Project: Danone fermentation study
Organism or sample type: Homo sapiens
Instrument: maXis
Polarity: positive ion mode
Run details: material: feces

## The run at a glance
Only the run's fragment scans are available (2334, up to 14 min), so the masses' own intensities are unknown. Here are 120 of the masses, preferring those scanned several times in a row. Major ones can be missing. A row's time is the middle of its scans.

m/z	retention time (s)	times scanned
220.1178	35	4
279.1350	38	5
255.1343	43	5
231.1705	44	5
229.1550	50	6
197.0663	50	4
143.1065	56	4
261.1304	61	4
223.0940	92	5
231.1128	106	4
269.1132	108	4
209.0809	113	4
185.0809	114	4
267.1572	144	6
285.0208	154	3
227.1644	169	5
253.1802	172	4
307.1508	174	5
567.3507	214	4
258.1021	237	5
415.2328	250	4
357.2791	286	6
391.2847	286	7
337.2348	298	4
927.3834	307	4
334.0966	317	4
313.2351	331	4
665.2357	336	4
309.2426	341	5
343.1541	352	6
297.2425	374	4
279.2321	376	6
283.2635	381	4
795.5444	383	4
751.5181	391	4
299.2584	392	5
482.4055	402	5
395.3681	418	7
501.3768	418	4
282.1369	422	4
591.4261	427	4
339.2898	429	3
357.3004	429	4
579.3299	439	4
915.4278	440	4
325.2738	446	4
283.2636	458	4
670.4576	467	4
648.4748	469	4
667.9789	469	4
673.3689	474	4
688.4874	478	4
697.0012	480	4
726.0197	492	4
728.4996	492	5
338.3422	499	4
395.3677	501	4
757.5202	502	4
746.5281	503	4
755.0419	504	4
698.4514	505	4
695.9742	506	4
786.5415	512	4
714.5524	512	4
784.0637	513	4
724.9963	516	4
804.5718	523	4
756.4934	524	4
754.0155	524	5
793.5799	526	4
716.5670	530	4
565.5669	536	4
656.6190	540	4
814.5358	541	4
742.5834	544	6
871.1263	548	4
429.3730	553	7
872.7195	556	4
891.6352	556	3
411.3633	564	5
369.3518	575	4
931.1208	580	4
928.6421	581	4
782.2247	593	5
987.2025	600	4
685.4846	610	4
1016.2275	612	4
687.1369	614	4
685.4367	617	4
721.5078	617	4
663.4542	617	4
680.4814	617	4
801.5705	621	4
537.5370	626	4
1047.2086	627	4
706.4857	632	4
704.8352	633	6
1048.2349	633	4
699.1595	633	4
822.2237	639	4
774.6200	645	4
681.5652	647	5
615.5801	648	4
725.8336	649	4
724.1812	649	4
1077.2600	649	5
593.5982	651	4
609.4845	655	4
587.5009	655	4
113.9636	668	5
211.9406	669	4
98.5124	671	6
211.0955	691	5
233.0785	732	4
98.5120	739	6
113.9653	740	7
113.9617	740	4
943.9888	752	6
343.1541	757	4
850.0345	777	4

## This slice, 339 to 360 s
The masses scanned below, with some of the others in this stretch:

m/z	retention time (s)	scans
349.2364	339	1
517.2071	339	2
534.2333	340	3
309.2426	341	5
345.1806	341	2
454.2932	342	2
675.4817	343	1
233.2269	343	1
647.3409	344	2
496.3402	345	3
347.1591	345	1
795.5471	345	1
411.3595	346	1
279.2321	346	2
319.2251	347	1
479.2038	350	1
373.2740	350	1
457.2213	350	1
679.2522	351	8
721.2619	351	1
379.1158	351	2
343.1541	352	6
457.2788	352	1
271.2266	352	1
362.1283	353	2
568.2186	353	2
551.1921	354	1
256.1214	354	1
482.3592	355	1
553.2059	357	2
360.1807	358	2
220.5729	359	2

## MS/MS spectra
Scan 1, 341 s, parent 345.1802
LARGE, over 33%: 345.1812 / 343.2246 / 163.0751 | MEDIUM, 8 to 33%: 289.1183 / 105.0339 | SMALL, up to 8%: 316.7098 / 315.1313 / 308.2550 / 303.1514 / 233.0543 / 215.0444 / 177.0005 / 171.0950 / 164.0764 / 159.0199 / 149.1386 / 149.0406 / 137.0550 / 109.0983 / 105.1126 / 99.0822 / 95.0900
Ion C19H25N2O4+, likely [M+H]+ of C19H24N2O4; structure open. This scan alone may not settle the call. (p = 0.73).
Peaks: 345.1812 C19H25N2O4+ precursor; 289.1183 C15H17N2O4+ (C4H8 lost); 215.0444 C11H7N2O3+ (C8H18O lost); 163.0751 C10H11O2+ (C9H14N2O2 lost); 137.0550 C3H9N2O4+; 105.0339 C7H5O+

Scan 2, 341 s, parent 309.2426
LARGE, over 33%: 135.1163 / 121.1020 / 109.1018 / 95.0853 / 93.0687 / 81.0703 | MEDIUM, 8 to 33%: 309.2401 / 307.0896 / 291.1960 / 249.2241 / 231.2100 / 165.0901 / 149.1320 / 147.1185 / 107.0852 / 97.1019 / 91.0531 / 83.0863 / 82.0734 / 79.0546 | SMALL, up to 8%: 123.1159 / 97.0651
Ion formula C19H33O3+; adduct and structure open. (p = 1.00).
Peaks: 309.2401 C19H33O3+ precursor; 231.2100 C17H27+ (C2H6O3 lost); 165.0901 C10H13O2+ (C9H20O lost); 149.1320 C11H17+ (C8H16O3 lost); 135.1163 C10H15+ (C9H18O3 lost); 123.1159 C9H15+ (C10H18O3 lost); 121.1020 C9H13+ (C10H20O3 lost); 109.1018 C8H13+; 107.0852 C8H11+; 97.1019 C7H13+; 97.0651 C6H9O+; 95.0853 C7H11+; 83.0863 C6H11+; 81.0703 C6H9+; 79.0546 C6H7+

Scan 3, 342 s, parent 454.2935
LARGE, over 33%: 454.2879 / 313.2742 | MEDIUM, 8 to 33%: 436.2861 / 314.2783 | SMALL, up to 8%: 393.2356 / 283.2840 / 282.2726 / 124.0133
Fragments are those of a lysophosphatidylethanolamine. Mass fits LPE 16:0, C21H44NO7P, as [M+H]+. Branching and the place of the chain on the backbone are not determined.
Peaks: 454.2879 C21H45NO7P+ precursor; 313.2742 C19H37O3+ (C2H8NO4P lost)

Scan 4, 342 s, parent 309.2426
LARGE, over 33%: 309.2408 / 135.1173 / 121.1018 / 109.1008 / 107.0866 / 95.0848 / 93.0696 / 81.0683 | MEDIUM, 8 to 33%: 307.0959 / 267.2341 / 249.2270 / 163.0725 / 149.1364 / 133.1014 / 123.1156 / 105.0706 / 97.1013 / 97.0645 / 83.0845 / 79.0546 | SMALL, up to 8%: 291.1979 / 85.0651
Ion formula C19H33O3+; adduct and structure open. (p = 1.00).
Peaks: 309.2408 C19H33O3+ precursor; 135.1173 C10H15+ (C9H18O3 lost); 133.1014 C10H13+ (C9H20O3 lost); 121.1018 C9H13+ (C10H20O3 lost); 109.1008 C8H13+; 105.0706 C8H9+; 97.1013 C7H13+; 97.0645 C6H9O+; 95.0848 C7H11+; 93.0696 C7H9+; 85.0651 C5H9O+; 83.0845 C6H11+; 79.0546 C6H7+

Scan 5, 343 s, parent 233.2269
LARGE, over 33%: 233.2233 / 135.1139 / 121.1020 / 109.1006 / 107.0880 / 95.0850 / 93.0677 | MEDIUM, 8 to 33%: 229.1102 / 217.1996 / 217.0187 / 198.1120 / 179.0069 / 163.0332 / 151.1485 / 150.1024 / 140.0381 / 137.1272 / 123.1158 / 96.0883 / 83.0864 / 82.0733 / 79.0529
Ion formula probably C17H29+.

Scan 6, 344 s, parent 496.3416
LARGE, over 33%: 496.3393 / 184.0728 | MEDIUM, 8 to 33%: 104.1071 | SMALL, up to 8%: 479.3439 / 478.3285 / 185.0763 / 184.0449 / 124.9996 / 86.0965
[M+H]+ of LPC 16:0, C24H50NO7P (rule-based lipid annotation). The spectrum gives chain length, not branching or attachment site.
Peaks: 496.3393 C24H51NO7P+ precursor; 478.3285 C24H49NO6P+ (H2O lost); 184.0728 C5H15NO4P+; 124.9996 C2H6O4P+; 104.1071 C5H14NO+; 86.0965 C5H12N+

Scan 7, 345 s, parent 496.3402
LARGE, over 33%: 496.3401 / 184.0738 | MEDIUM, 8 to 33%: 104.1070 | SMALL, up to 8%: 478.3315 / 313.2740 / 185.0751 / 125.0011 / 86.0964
Level 3: LPC 16:0 | C24H50NO7P | [M+H]+.
Peaks: 496.3401 C24H51NO7P+ precursor; 313.2740 C19H37O3+ (C5H14NO4P lost); 184.0738 C5H15NO4P+; 104.1070 C5H14NO+; 86.0964 C5H12N+

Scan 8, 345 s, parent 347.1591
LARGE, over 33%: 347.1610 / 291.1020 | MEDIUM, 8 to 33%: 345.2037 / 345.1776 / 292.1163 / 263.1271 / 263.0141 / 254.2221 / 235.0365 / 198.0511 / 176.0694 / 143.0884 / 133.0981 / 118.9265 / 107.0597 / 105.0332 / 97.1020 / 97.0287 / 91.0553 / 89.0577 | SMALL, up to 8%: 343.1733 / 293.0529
Ion formula probably C14H29NaO6P+. This scan alone may not settle the call.

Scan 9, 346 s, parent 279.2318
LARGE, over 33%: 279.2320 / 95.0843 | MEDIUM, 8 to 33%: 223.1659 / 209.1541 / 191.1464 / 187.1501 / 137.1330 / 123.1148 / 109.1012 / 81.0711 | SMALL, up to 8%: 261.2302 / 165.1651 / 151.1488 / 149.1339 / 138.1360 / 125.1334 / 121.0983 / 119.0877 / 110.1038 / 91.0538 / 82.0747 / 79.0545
Ion formula C18H31O2+; adduct and structure open.

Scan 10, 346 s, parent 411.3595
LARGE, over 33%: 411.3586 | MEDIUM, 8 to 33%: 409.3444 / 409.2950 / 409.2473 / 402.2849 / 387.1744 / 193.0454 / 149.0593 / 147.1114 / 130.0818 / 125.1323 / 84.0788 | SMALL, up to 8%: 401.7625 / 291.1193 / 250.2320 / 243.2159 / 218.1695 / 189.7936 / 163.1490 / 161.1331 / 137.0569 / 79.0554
Ion formula C24H47N2O3+; adduct and structure open. This scan alone may not settle the call.

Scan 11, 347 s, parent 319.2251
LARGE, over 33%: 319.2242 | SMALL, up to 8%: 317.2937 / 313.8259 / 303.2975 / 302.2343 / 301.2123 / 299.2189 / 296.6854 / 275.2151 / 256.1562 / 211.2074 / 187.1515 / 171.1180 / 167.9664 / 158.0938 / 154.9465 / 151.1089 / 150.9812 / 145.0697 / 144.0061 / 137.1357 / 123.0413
Ion formula probably C18H32NaO3+. This scan alone may not settle the call.

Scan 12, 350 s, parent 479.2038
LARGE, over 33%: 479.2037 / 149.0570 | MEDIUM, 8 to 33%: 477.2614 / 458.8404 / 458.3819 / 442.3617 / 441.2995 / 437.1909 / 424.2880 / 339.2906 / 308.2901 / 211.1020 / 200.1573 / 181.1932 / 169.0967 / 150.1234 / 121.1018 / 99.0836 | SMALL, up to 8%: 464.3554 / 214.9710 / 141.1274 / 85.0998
Ion formula probably C26H32NaO7+. Another ion of the same compound would help confirm this.

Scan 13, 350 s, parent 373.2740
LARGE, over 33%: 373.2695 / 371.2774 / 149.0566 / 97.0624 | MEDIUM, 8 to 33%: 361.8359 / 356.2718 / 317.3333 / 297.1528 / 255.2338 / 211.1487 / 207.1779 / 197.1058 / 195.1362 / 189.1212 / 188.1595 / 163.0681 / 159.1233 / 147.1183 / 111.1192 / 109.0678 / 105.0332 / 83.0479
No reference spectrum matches. No formula scored well.

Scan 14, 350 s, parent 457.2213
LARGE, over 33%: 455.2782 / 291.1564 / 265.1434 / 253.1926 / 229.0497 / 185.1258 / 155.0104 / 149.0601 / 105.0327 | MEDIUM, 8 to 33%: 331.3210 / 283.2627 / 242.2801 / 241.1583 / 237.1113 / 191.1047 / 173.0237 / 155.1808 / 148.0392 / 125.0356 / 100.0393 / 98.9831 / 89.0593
Ion formula probably C26H33O7+. This scan alone may not settle the call.

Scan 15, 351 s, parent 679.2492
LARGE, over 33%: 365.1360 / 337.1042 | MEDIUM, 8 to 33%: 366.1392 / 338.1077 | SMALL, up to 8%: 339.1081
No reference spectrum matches. Formula candidates: C27H43N4O14S+, score 0.15.

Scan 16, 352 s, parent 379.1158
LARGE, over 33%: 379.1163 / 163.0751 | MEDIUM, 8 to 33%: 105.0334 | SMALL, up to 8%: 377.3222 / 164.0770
Ion C20H20NaO6+, likely [M+Na]+ of C20H20O6; structure open. (p = 0.77). Likely class: Benzene and substituted derivatives.
Peaks: 379.1163 C20H20NaO6+ precursor; 163.0751 C10H11O2+; 105.0334 C7H5O+
Chance of each structure for C20H20O6 [M+Na]+: CC(COC(=O)C(C)OC(=O)c1ccccc1)OC(=O)c1ccccc1 (in silico) (0.06); CC(COC(=O)c1ccccc1)OC(=O)C(C)OC(=O)c1ccccc1 (in silico) (0.04); not listed (0.90)

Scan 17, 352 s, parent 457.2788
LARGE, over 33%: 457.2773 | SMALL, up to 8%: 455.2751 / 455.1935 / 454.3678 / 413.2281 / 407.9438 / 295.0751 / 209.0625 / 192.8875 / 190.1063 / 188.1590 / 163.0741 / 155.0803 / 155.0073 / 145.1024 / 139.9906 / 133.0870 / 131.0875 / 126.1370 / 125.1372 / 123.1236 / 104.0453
Ion formula probably C22H42NaO8+. Another ion of the same compound would help confirm this.

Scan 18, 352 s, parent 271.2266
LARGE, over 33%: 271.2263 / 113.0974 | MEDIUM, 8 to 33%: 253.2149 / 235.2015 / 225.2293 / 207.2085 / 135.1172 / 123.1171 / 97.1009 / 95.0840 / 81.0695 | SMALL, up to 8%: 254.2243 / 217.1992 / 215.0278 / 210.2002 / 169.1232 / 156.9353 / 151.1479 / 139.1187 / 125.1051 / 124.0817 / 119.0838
Ion formula probably C16H31O3+.

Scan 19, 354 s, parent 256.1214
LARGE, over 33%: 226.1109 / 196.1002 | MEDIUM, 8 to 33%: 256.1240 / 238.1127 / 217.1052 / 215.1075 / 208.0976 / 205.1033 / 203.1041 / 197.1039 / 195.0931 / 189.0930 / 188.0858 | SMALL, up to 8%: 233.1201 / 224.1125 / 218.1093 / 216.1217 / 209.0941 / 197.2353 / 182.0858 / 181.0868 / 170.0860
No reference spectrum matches. Formula candidates: C9H22NO5S+, score 0.12. Mass differences fit CH2O to 226.1109, C2H4O2 to 196.1002.

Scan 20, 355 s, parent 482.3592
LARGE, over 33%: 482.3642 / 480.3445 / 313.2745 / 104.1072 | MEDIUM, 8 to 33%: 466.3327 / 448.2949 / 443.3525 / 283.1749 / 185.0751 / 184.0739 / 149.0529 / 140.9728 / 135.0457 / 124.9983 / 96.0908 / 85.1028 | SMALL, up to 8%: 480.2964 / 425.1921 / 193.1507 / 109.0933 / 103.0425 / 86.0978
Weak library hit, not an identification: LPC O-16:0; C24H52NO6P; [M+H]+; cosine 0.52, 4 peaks. Formula candidates: C24H53NO6P+, score 0.10. By mass alone: 104.1072 C5H14NO+. Often a marker: 104.1072 (choline); isomers are possible.

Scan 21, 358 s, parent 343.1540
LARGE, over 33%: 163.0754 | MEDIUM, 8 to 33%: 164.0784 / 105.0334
Likely Di(propylene glycol) dibenzoate, CC(COCC(C)OC(=O)c1ccccc1)OC(=O)c1ccccc1 or a close isomer (C20H22O5, [M+H]+). (p = 0.84).
Peaks: 163.0754 C10H11O2+ (C10H12O3 lost); 105.0334 C7H5O+
Chance of each structure for C20H22O5 [M+H]+: Di(propylene glycol) dibenzoate, CC(COCC(C)OC(=O)c1ccccc1)OC(=O)c1ccccc1 (0.34); 2-(2-benzoyloxypropoxy)propyl benzoate, CC(COC(=O)c1ccccc1)OCC(C)OC(=O)c1ccccc1 (0.11); 3-(3-benzoyloxypropoxy)propyl benzoate, O=C(OCCCOCCCOC(=O)c1ccccc1)c1ccccc1 (0.10); 2-(1-benzoyloxypropan-2-yloxy)propyl benzoate, CC(COC(=O)c1ccccc1)OC(C)COC(=O)c1ccccc1 (0.09); not listed (0.36)

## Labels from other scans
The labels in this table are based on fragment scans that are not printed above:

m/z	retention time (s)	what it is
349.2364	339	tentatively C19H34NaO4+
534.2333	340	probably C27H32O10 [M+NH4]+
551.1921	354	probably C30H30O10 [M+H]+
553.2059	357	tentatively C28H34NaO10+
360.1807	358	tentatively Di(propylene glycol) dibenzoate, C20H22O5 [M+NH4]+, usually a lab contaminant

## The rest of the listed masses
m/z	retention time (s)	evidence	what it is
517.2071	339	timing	probably [M+H]+ of the molecule that gives 534.2333 (C27H32O10)
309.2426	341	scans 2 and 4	C19H33O3+
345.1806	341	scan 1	probably C19H24N2O4 [M+H]+
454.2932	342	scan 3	LPE 16:0, C21H44NO7P [M+H]+
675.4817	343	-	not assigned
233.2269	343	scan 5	tentatively C17H29+
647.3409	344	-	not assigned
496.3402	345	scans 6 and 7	LPC 16:0, C24H50NO7P [M+H]+
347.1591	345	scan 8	tentatively C14H29NaO6P+
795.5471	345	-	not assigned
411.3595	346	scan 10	probably C24H47N2O3+
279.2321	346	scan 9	probably C18H31O2+
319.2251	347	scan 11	tentatively C18H32NaO3+
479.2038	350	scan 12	tentatively C26H32NaO7+
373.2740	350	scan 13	not assigned
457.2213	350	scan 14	tentatively C26H33O7+
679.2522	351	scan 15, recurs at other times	not assigned (perhaps background, or a peak's tail)
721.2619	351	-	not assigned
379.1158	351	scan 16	probably C20H20O6 [M+Na]+
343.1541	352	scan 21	likely Di(propylene glycol) dibenzoate or an isomer, C20H22O5 [M+H]+, usually a lab contaminant
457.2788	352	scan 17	tentatively C22H42NaO8+
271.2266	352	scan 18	tentatively C16H31O3+
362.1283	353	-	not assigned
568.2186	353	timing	probably [M+NH4]+ of the molecule that gives 551.1921 (C30H30O10)
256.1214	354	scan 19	not assigned
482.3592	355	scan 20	not assigned
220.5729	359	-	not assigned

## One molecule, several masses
- At 340 s, 2 masses probably come from one molecule, C27H32O10: 534.2333 [M+NH4]+ and 517.2071 [M+H]+.
- At 354 s, 2 masses probably come from one molecule, C30H30O10: 551.1921 [M+H]+ and 568.2186 [M+NH4]+.